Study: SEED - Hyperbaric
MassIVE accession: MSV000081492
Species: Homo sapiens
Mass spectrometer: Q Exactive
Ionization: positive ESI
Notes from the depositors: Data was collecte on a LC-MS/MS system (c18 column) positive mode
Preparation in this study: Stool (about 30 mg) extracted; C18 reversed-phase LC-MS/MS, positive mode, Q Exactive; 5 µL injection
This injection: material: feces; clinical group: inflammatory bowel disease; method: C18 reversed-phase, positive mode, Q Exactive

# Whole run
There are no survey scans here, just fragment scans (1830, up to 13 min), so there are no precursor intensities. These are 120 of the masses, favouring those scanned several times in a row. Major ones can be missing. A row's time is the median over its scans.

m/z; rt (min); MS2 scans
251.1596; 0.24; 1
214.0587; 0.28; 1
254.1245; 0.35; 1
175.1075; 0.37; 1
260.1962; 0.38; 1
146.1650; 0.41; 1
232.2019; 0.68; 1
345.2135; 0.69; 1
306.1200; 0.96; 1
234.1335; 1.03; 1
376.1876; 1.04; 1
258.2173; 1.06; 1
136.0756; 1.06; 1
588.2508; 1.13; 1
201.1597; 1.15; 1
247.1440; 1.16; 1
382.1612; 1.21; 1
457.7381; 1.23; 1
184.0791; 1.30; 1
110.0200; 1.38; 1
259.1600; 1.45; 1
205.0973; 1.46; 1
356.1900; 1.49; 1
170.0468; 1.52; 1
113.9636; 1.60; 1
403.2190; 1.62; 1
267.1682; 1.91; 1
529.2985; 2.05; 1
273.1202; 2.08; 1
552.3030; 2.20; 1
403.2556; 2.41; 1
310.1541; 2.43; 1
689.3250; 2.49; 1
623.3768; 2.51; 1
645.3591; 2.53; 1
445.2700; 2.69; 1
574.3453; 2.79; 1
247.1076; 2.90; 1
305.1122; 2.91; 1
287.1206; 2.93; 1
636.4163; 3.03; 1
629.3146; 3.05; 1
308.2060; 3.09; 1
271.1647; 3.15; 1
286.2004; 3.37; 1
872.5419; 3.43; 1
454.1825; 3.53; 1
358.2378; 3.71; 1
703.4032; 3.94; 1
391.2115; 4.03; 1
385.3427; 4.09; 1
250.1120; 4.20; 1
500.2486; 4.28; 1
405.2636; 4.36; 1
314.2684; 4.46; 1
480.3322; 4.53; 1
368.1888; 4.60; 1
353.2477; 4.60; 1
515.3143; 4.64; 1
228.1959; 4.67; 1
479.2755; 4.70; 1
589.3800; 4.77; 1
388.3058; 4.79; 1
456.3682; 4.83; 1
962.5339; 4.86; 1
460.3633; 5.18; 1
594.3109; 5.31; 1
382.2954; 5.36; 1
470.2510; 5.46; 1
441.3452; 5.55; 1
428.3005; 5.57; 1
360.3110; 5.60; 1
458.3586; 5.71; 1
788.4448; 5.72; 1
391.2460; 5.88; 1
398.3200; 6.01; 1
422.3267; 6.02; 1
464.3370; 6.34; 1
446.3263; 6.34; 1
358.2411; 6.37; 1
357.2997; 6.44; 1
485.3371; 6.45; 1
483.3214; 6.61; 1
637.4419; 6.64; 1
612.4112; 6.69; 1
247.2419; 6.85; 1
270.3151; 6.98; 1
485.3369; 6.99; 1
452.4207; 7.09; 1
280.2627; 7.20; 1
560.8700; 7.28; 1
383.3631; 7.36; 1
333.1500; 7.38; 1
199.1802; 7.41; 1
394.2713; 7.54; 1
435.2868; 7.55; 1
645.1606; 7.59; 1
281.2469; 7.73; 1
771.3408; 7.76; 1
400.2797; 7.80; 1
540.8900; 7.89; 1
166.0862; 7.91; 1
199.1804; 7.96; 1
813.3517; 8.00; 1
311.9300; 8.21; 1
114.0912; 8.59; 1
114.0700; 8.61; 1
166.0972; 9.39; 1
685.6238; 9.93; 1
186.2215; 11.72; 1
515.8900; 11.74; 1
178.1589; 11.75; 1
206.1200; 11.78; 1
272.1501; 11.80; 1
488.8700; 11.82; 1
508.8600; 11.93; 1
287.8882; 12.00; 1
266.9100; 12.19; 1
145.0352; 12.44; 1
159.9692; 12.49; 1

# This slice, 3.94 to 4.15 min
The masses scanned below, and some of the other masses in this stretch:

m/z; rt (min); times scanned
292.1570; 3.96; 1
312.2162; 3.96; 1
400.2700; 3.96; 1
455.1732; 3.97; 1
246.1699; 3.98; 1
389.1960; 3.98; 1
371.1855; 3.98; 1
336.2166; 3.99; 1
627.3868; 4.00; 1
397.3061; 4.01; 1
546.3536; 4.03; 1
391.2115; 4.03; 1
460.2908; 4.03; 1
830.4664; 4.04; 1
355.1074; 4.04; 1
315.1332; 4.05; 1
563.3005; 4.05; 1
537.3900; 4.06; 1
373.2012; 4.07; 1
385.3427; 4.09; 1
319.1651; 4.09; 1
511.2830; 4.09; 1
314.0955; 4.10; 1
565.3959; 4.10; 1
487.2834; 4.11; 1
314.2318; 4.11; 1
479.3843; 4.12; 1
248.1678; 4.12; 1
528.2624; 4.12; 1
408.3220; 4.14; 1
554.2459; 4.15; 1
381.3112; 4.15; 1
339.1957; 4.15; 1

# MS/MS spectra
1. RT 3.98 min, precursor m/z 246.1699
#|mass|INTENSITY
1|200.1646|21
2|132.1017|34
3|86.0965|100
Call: Composition C12H24NO4+; not identified further. Likely class: Carboxylic acids and derivatives.
Assigned peaks:
  m/z 86.0965 C5H12N+ loss of C7H12O4
  m/z 132.1017 C6H14NO2+ loss of C6H10O2
  m/z 200.1646 C11H22NO2+ loss of CH2O2

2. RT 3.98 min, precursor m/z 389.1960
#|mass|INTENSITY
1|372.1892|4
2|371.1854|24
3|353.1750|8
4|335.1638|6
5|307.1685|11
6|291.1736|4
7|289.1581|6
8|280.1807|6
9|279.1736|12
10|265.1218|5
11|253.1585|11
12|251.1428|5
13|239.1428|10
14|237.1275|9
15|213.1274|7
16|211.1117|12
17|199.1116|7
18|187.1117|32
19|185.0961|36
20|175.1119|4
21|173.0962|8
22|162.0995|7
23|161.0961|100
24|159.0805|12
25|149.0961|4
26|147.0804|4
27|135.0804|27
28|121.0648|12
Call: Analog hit: Methylprednisolone | CC1=C2CC(=O)C=CC2(C)C2C(O)CC3(C)C(CCC3(O)C(=O)CO)C2C1 | [M+H]+ | delta +13.9793 | +O -H2. That gives C22H28O6 ([M+H]+). Likely change: CH2 oxidized to a carbonyl. The scaffold is a hypothesis.
Assigned peaks:
  m/z 121.0648 C8H9O+
  m/z 135.0804 C9H11O+
  m/z 147.0804 C10H11O+
  m/z 149.0961 C10H13O+
  m/z 159.0805 C11H11O+
  m/z 161.0961 C11H13O+
  m/z 173.0962 C12H13O+
  m/z 175.1119 C12H15O+
  m/z 185.0961 C13H13O+
  m/z 187.1117 C13H15O+
  m/z 199.1116 C14H15O+ loss of C8H14O5
  m/z 211.1117 C15H15O+ loss of C7H14O5
  m/z 213.1274 C15H17O+ loss of C7H12O5
  m/z 237.1275 C17H17O+ loss of C5H12O5
  m/z 251.1428 C18H19O+ loss of C4H10O5
  m/z 253.1585 C18H21O+ loss of C4H8O5
  m/z 279.1736 C20H23O+ loss of C2H6O5
  m/z 291.1736 C21H23O+
  m/z 307.1685 C21H23O2+
  m/z 335.1638 C22H23O3+ loss of 3 H2O
  m/z 353.1750 C22H25O4+ loss of 2 H2O
  m/z 371.1854 C22H27O5+ loss of H2O

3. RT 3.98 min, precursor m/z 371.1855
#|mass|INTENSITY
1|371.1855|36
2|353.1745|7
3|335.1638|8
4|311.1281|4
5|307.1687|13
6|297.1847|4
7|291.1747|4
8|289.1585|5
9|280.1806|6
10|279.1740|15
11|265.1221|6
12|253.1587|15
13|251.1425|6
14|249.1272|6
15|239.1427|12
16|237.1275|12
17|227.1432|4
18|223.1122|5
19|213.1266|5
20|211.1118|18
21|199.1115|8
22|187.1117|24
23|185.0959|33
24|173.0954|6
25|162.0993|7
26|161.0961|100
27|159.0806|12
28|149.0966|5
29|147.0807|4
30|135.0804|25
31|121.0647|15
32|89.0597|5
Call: Comes out with scan 2, and together they fit one molecule, C22H28O6, as [M+H]+ there and [M+H-H2O]+ here. The ion is then C22H27O5+.
Assigned peaks:
  m/z 121.0647 C8H9O+
  m/z 135.0804 C9H11O+
  m/z 147.0807 C10H11O+
  m/z 149.0966 C10H13O+
  m/z 159.0806 C11H11O+
  m/z 161.0961 C11H13O+
  m/z 173.0954 C12H13O+ loss of C10H14O4
  m/z 185.0959 C13H13O+ loss of C9H14O4
  m/z 187.1117 C13H15O+ loss of C9H12O4
  m/z 199.1115 C14H15O+ loss of C8H12O4
  m/z 211.1118 C15H15O+ loss of C7H12O4
  m/z 213.1266 C15H17O+ loss of C7H10O4
  m/z 223.1122 C16H15O+ loss of C6H12O4
  m/z 237.1275 C17H17O+ loss of C5H10O4
  m/z 249.1272 C18H17O+ loss of C4H10O4
  m/z 251.1425 C18H19O+ loss of C4H8O4
  m/z 253.1587 C18H21O+ loss of C4H6O4
  m/z 279.1740 C20H23O+ loss of C2H4O4
  m/z 289.1585 C21H21O+
  m/z 291.1747 C21H23O+ loss of CH4O4
  m/z 335.1638 C22H23O3+ loss of 2 H2O
  m/z 353.1745 C22H25O4+ loss of H2O
  m/z 371.1855 C22H27O5+ (precursor)

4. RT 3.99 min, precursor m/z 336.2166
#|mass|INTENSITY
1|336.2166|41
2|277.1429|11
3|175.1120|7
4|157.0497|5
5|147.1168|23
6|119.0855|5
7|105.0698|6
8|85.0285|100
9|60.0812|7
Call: Composition C19H30NO4+; not identified further. Likely class: Fatty Acyls.
Assigned peaks:
  m/z 60.0812 C3H10N+
  m/z 85.0285 C4H5O2+
  m/z 105.0698 C8H9+
  m/z 119.0855 C9H11+
  m/z 147.1168 C11H15+ loss of C8H15NO4
  m/z 157.0497 C7H9O4+ loss of C12H21N
  m/z 175.1120 C12H15O+ loss of C7H15NO3
  m/z 277.1429 C16H21O4+ loss of C3H9N
  m/z 336.2166 C19H30NO4+ (precursor)

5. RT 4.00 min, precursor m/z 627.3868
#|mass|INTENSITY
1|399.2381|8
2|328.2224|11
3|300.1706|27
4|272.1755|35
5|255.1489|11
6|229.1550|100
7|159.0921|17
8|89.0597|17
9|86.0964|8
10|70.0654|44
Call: Likely formula C33H50N6O6 ([M+H]+, ion C33H51N6O6+). Likely class: Polypeptides.
Assigned peaks:
  m/z 70.0654 C4H8N+
  m/z 86.0964 C5H12N+
  m/z 159.0921 C10H11N2+
  m/z 229.1550 C11H21N2O3+
  m/z 255.1489 C16H19N2O+
  m/z 272.1755 C16H22N3O+
  m/z 300.1706 C17H22N3O2+
  m/z 328.2224 C16H30N3O4+
  m/z 399.2381 C22H31N4O3+

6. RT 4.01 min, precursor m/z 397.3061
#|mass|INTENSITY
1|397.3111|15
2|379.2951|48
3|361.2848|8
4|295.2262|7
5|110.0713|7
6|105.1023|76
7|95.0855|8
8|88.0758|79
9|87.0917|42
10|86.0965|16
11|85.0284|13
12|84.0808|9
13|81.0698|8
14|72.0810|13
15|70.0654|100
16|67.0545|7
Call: Composition C22H41N2O4+; not identified further.
Assigned peaks:
  m/z 67.0545 C5H7+
  m/z 70.0654 C4H8N+
  m/z 72.0810 C4H10N+
  m/z 81.0698 C6H9+
  m/z 84.0808 C5H10N+
  m/z 85.0284 C4H5O2+
  m/z 86.0965 C5H12N+
  m/z 87.0917 C4H11N2+
  m/z 88.0758 C4H10NO+
  m/z 95.0855 C7H11+
  m/z 105.1023 C4H13N2O+
  m/z 295.2262 C18H31O3+ loss of C4H10N2O
  m/z 361.2848 C22H37N2O2+ loss of 2 H2O
  m/z 379.2951 C22H39N2O3+ loss of H2O

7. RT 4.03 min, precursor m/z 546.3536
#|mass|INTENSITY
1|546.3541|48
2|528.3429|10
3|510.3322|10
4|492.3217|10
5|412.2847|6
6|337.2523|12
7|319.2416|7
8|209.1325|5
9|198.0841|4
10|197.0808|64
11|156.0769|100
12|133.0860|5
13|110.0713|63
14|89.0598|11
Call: Likely formula C30H47N3O6 ([M+H]+, ion C30H48N3O6+).
Assigned peaks:
  m/z 110.0713 C5H8N3+
  m/z 156.0769 C6H10N3O2+
  m/z 197.0808 C10H13O4+
  m/z 209.1325 C16H17+
  m/z 319.2416 C24H31+
  m/z 337.2523 C24H33O+
  m/z 412.2847 C26H38NO3+ loss of C4H10N2O3
  m/z 492.3217 C30H42N3O3+ loss of 3 H2O
  m/z 510.3322 C30H44N3O4+ loss of 2 H2O
  m/z 528.3429 C30H46N3O5+ loss of H2O
  m/z 546.3541 C30H48N3O6+ (precursor)

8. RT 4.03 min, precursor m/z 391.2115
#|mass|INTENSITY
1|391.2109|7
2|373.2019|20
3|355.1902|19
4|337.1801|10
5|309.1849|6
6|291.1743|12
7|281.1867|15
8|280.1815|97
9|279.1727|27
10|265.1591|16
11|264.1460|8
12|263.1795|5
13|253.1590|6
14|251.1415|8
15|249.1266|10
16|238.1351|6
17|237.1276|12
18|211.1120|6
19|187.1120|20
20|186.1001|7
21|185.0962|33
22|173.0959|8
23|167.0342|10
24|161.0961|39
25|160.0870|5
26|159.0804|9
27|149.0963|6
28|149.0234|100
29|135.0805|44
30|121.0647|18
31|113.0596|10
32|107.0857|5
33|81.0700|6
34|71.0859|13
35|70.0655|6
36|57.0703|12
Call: Composition C22H31O6+; not identified further. Likely class: Steroids and steroid derivatives.
Assigned peaks:
  m/z 57.0703 C4H9+
  m/z 71.0859 C5H11+
  m/z 81.0700 C6H9+
  m/z 107.0857 C8H11+
  m/z 113.0596 C6H9O2+
  m/z 121.0647 C8H9O+
  m/z 135.0805 C9H11O+
  m/z 149.0234 C8H5O3+
  m/z 149.0963 C10H13O+
  m/z 159.0804 C11H11O+
  m/z 161.0961 C11H13O+
  m/z 167.0342 C8H7O4+
  m/z 173.0959 C12H13O+
  m/z 185.0962 C13H13O+
  m/z 187.1120 C13H15O+
  m/z 211.1120 C15H15O+ loss of C7H16O5
  m/z 253.1590 C18H21O+ loss of C4H10O5
  m/z 263.1795 C20H23+
  m/z 265.1591 C19H21O+
  m/z 280.1815 C20H24O+•
  m/z 291.1743 C21H23O+
  m/z 309.1849 C21H25O2+
  m/z 337.1801 C22H25O3+ loss of 3 H2O
  m/z 355.1902 C22H27O4+ loss of 2 H2O
  m/z 373.2019 C22H29O5+ loss of H2O
  m/z 391.2109 C22H31O6+ (precursor)

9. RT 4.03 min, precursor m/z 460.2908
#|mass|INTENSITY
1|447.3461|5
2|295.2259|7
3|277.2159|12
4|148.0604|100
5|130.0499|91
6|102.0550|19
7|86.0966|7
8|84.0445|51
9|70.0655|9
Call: Likely formula C23H41NO8 ([M+H]+, ion C23H42NO8+). Likely class: Carboxylic acids and derivatives.
Assigned peaks:
  m/z 70.0655 C4H8N+
  m/z 84.0445 C4H6NO+
  m/z 86.0966 C5H12N+
  m/z 102.0550 C4H8NO2+
  m/z 130.0499 C5H8NO3+
  m/z 148.0604 C5H10NO4+
  m/z 277.2159 C18H29O2+ loss of C5H13NO6
  m/z 295.2259 C18H31O3+ loss of C5H11NO5

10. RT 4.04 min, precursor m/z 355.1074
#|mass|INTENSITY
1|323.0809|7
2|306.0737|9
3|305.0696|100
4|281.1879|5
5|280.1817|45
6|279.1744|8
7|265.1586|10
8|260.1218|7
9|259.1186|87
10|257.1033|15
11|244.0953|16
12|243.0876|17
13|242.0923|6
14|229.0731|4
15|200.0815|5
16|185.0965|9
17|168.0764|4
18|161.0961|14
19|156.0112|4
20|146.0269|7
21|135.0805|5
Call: Likely formula C14H18N4O5S ([M+H]+, ion C14H19N4O5S+).
Assigned peaks:
  m/z 135.0805 C9H11O+
  m/z 146.0269 C5H8NO2S+
  m/z 156.0112 C6H6NO2S+ loss of C8H13N3O3
  m/z 161.0961 C11H13O+ loss of C3H6N4O4S
  m/z 168.0764 C7H10N3O2+ loss of C7H9NO3S
  m/z 200.0815 C11H10N3O+ loss of C3H9NO4S
  m/z 242.0923 C13H12N3O2+
  m/z 243.0876 C12H11N4O2+
  m/z 244.0953 C12H12N4O2+•
  m/z 257.1033 C13H13N4O2+
  m/z 259.1186 C13H15N4O2+ loss of CH4O3S
  m/z 305.0696 C13H13N4O3S+
  m/z 323.0809 C13H15N4O4S+ loss of CH4O

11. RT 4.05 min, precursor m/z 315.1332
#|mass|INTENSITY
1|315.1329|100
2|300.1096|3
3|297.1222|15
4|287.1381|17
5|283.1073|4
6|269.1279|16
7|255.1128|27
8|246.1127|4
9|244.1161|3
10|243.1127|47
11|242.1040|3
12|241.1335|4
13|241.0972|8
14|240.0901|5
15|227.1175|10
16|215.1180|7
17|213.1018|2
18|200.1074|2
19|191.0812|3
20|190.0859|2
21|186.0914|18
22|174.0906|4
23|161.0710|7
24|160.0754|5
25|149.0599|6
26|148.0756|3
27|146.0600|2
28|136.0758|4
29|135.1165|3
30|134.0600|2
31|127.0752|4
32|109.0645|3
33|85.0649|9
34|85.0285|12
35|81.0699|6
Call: Composition C17H19N2O4+; not identified further.
Assigned peaks:
  m/z 81.0699 C6H9+
  m/z 85.0285 C4H5O2+
  m/z 85.0649 C5H9O+
  m/z 109.0645 C7H9O+
  m/z 127.0752 C7H11O2+ loss of C10H8N2O2
  m/z 134.0600 C8H8NO+ loss of C9H11NO3
  m/z 135.1165 C10H15+ loss of C7H4N2O4
  m/z 136.0758 C8H10NO+ loss of C9H9NO3
  m/z 146.0600 C9H8NO+ loss of C8H11NO3
  m/z 148.0756 C9H10NO+ loss of C8H9NO3
  m/z 149.0599 C9H9O2+ loss of C8H10N2O2
  m/z 160.0754 C10H10NO+ loss of C7H9NO3
  m/z 161.0710 C9H9N2O+ loss of C8H10O3
  m/z 174.0906 C11H12NO+ loss of C6H7NO3
  m/z 186.0914 C12H12NO+ loss of C5H7NO3
  m/z 190.0859 C11H12NO2+ loss of C6H7NO2
  m/z 191.0812 C10H11N2O2+ loss of C7H8O2
  m/z 200.1074 C13H14NO+ loss of C4H5NO3
  m/z 213.1018 C13H13N2O+ loss of C4H6O3
  m/z 215.1180 C13H15N2O+ loss of C4H4O3
  m/z 227.1175 C14H15N2O+ loss of C3H4O3
  m/z 240.0901 C14H12N2O2+•
  m/z 241.0972 C14H13N2O2+ loss of C3H6O2
  m/z 241.1335 C15H17N2O+ loss of C2H2O3
  m/z 243.1127 C14H15N2O2+ loss of C3H4O2
  m/z 246.1127 C14H16NO3+ loss of C3H3NO
  m/z 255.1128 C15H15N2O2+ loss of C2H4O2
  m/z 269.1279 C16H17N2O2+ loss of CH2O2
  m/z 283.1073 C16H15N2O3+ loss of CH4O
  m/z 287.1381 C16H19N2O3+ loss of CO
  m/z 315.1329 C17H19N2O4+ (precursor)

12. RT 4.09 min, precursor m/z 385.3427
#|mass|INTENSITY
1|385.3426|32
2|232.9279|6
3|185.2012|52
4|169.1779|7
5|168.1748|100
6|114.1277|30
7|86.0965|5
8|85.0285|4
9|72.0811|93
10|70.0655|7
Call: Likely formula C22H44N2O3 ([M+H]+, ion C22H45N2O3+).
Assigned peaks:
  m/z 70.0655 C4H8N+
  m/z 72.0811 C4H10N+
  m/z 85.0285 C4H5O2+
  m/z 86.0965 C5H12N+
  m/z 114.1277 C7H16N+
  m/z 168.1748 C11H22N+
  m/z 185.2012 C11H25N2+
  m/z 385.3426 C22H45N2O3+ (precursor)

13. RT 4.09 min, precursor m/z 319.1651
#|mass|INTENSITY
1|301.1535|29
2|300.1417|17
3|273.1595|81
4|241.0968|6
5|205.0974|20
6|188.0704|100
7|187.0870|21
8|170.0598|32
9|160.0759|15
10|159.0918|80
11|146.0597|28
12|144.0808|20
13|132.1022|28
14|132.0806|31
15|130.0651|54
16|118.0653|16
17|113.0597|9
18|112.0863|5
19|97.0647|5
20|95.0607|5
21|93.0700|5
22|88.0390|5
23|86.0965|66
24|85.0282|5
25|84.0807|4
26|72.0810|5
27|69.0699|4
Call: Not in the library, but it fragments like 3-hydroxypropionyl tryptophan (O=C(CCO)NC(Cc1c[nH]c2ccccc12)C(=O)O) offset by +42.0470 = +C3H6. Likely C17H22N2O4, observed as [M+H]+. The scaffold is a hypothesis.
Assigned peaks:
  m/z 86.0965 C5H12N+
  m/z 88.0390 C3H6NO2+
  m/z 97.0647 C6H9O+
  m/z 118.0653 C8H8N+
  m/z 130.0651 C9H8N+ loss of C8H15NO4
  m/z 132.0806 C9H10N+ loss of C8H13NO4
  m/z 132.1022 C6H14NO2+ loss of C11H9NO2
  m/z 144.0808 C10H10N+ loss of C7H13NO4
  m/z 146.0597 C9H8NO+ loss of C8H15NO3
  m/z 159.0918 C10H11N2+ loss of C7H12O4
  m/z 160.0759 C10H10NO+ loss of C7H13NO3
  m/z 170.0598 C11H8NO+ loss of C6H15NO3
  m/z 187.0870 C11H11N2O+ loss of C6H12O3
  m/z 188.0704 C11H10NO2+ loss of C6H13NO2
  m/z 205.0974 C11H13N2O2+ loss of C6H10O2
  m/z 241.0968 C14H13N2O2+
  m/z 273.1595 C16H21N2O2+ loss of CH2O2

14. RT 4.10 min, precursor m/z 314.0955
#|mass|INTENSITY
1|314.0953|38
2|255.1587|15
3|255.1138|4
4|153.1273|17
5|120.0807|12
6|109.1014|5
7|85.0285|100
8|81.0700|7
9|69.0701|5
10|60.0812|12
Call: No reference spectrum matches. Candidate ion formulas, none certain: C16H16N3O2S+, score 0.61. The first would be C16H15N3O2S as [M+H]+. Under C16H16N3O2S+: fragments: 255.1138 C15H15N2O2+, 120.0807 C8H10N+, 85.0285 C4H5O2+, 81.0700 C6H9+, 69.0701 C5H9+.

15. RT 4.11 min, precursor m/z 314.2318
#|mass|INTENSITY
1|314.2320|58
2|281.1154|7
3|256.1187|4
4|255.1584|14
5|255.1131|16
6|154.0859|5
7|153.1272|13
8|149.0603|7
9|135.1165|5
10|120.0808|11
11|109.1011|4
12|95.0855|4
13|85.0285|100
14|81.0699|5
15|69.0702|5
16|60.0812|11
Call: Lipid: CAR 10:1 (C17H31NO4, [M+H]+). The chain is known only by its carbons and double bonds.
Assigned peaks:
  m/z 60.0812 C3H10N+
  m/z 69.0702 C5H9+
  m/z 81.0699 C6H9+
  m/z 85.0285 C4H5O2+
  m/z 95.0855 C7H11+
  m/z 109.1011 C8H13+
  m/z 120.0808 C8H10N+
  m/z 135.1165 C10H15+ loss of C7H17NO4
  m/z 149.0603 C9H9O2+
  m/z 153.1272 C10H17O+ loss of C7H15NO3
  m/z 154.0859 C8H12NO2+ loss of C9H20O2
  m/z 255.1584 C14H23O4+ loss of C3H9N
  m/z 314.2320 C17H32NO4+ (precursor)

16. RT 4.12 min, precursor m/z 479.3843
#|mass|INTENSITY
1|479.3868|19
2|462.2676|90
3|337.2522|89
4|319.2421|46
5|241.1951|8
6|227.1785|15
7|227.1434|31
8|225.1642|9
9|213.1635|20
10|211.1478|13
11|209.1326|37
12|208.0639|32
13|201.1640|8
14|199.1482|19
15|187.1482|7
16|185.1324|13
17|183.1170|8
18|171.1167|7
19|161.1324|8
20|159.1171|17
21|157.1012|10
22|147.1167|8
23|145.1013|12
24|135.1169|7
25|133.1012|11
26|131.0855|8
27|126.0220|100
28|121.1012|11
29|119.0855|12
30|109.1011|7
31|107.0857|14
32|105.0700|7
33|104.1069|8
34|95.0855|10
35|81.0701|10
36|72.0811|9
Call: Ion formula probably C28H51N2O4+.
Assigned peaks:
  m/z 72.0811 C4H10N+
  m/z 81.0701 C6H9+
  m/z 95.0855 C7H11+
  m/z 104.1069 C5H14NO+
  m/z 105.0700 C8H9+
  m/z 107.0857 C8H11+
  m/z 109.1011 C8H13+
  m/z 119.0855 C9H11+
  m/z 121.1012 C9H13+
  m/z 131.0855 C10H11+
  m/z 133.1012 C10H13+
  m/z 135.1169 C10H15+
  m/z 145.1013 C11H13+
  m/z 147.1167 C11H15+
  m/z 157.1012 C12H13+
  m/z 159.1171 C12H15+
  m/z 161.1324 C12H17+
  m/z 171.1167 C13H15+
  m/z 183.1170 C14H15+
  m/z 185.1324 C14H17+
  m/z 187.1482 C14H19+
  m/z 199.1482 C15H19+
  m/z 201.1640 C15H21+
  m/z 209.1326 C16H17+
  m/z 211.1478 C16H19+
  m/z 213.1635 C16H21+
  m/z 225.1642 C17H21+
  m/z 227.1434 C16H19O+
  m/z 241.1951 C18H25+
  m/z 479.3868 C28H51N2O4+ (precursor)
Ranked candidates:
  0.16 Putrescine-CA, CC(CCC(=O)NCCCCN)C1CCC2C3C(O)CC4CC(O)CCC4(C)C3CC(O)C12C as [M+H]+
  0.09 CC(CCC(=O)NCC1CC1)C1CCC2C3C(O)CC4CC(O)CCC4(C)C3CC(O)C12C as [M+NH4]+
  0.75 other

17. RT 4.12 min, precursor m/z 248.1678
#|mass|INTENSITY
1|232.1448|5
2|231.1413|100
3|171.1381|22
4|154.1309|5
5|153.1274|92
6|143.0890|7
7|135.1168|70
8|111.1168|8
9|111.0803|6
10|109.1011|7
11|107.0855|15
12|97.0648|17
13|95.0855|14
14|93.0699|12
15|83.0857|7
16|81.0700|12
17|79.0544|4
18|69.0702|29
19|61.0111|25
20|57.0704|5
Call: Composition C12H26NO2S+; not identified further.
Assigned peaks:
  m/z 57.0704 C4H9+ loss of C8H17NO2S
  m/z 61.0111 C2H5S+ loss of C10H21NO2
  m/z 69.0702 C5H9+ loss of C7H17NO2S
  m/z 79.0544 C6H7+
  m/z 81.0700 C6H9+
  m/z 83.0857 C6H11+ loss of C6H15NO2S
  m/z 93.0699 C7H9+
  m/z 95.0855 C7H11+
  m/z 97.0648 C6H9O+
  m/z 107.0855 C8H11+
  m/z 109.1011 C8H13+
  m/z 111.0803 C7H11O+
  m/z 111.1168 C8H15+ loss of C4H11NO2S
  m/z 135.1168 C10H15+
  m/z 143.0890 C8H15S+ loss of C4H11NO2
  m/z 153.1274 C10H17O+
  m/z 171.1381 C10H19O2+ loss of C2H7NS
  m/z 231.1413 C12H23O2S+ loss of NH3

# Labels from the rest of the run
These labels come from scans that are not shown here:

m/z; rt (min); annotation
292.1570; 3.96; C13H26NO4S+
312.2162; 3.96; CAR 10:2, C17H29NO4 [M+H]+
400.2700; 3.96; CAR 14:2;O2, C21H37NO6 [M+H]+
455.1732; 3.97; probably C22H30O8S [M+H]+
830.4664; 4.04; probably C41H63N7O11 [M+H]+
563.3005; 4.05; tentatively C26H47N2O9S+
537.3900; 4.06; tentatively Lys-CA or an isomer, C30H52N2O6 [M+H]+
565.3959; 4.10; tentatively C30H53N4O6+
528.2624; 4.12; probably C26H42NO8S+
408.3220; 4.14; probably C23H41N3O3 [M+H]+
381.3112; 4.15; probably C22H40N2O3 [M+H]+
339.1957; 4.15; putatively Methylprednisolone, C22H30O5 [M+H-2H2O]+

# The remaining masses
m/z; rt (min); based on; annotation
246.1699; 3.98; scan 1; C12H24NO4+
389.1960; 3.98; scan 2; probably C22H28O6 [M+H]+
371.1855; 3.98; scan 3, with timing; probably [M+H-H2O]+ of the molecule that gives 389.1960 (C22H28O6)
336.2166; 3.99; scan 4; C19H30NO4+
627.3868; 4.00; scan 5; probably C33H50N6O6 [M+H]+
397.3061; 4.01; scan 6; C22H41N2O4+
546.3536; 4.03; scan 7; probably C30H47N3O6 [M+H]+
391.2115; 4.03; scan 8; C22H31O6+
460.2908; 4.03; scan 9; probably C23H41NO8 [M+H]+
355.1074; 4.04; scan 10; probably C14H18N4O5S [M+H]+
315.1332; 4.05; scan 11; C17H19N2O4+
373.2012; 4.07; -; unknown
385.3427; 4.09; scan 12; probably C22H44N2O3 [M+H]+
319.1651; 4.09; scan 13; probably C17H22N2O4 [M+H]+
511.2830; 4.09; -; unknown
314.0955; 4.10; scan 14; unknown
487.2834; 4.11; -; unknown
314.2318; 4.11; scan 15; CAR 10:1, C17H31NO4 [M+H]+
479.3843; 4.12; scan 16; tentatively C28H51N2O4+
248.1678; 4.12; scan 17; C12H26NO2S+
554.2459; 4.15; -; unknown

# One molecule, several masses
- At 3.98 min, 2 masses probably come from one molecule, C22H28O6: 389.1960 [M+H]+ and 371.1855 [M+H-H2O]+.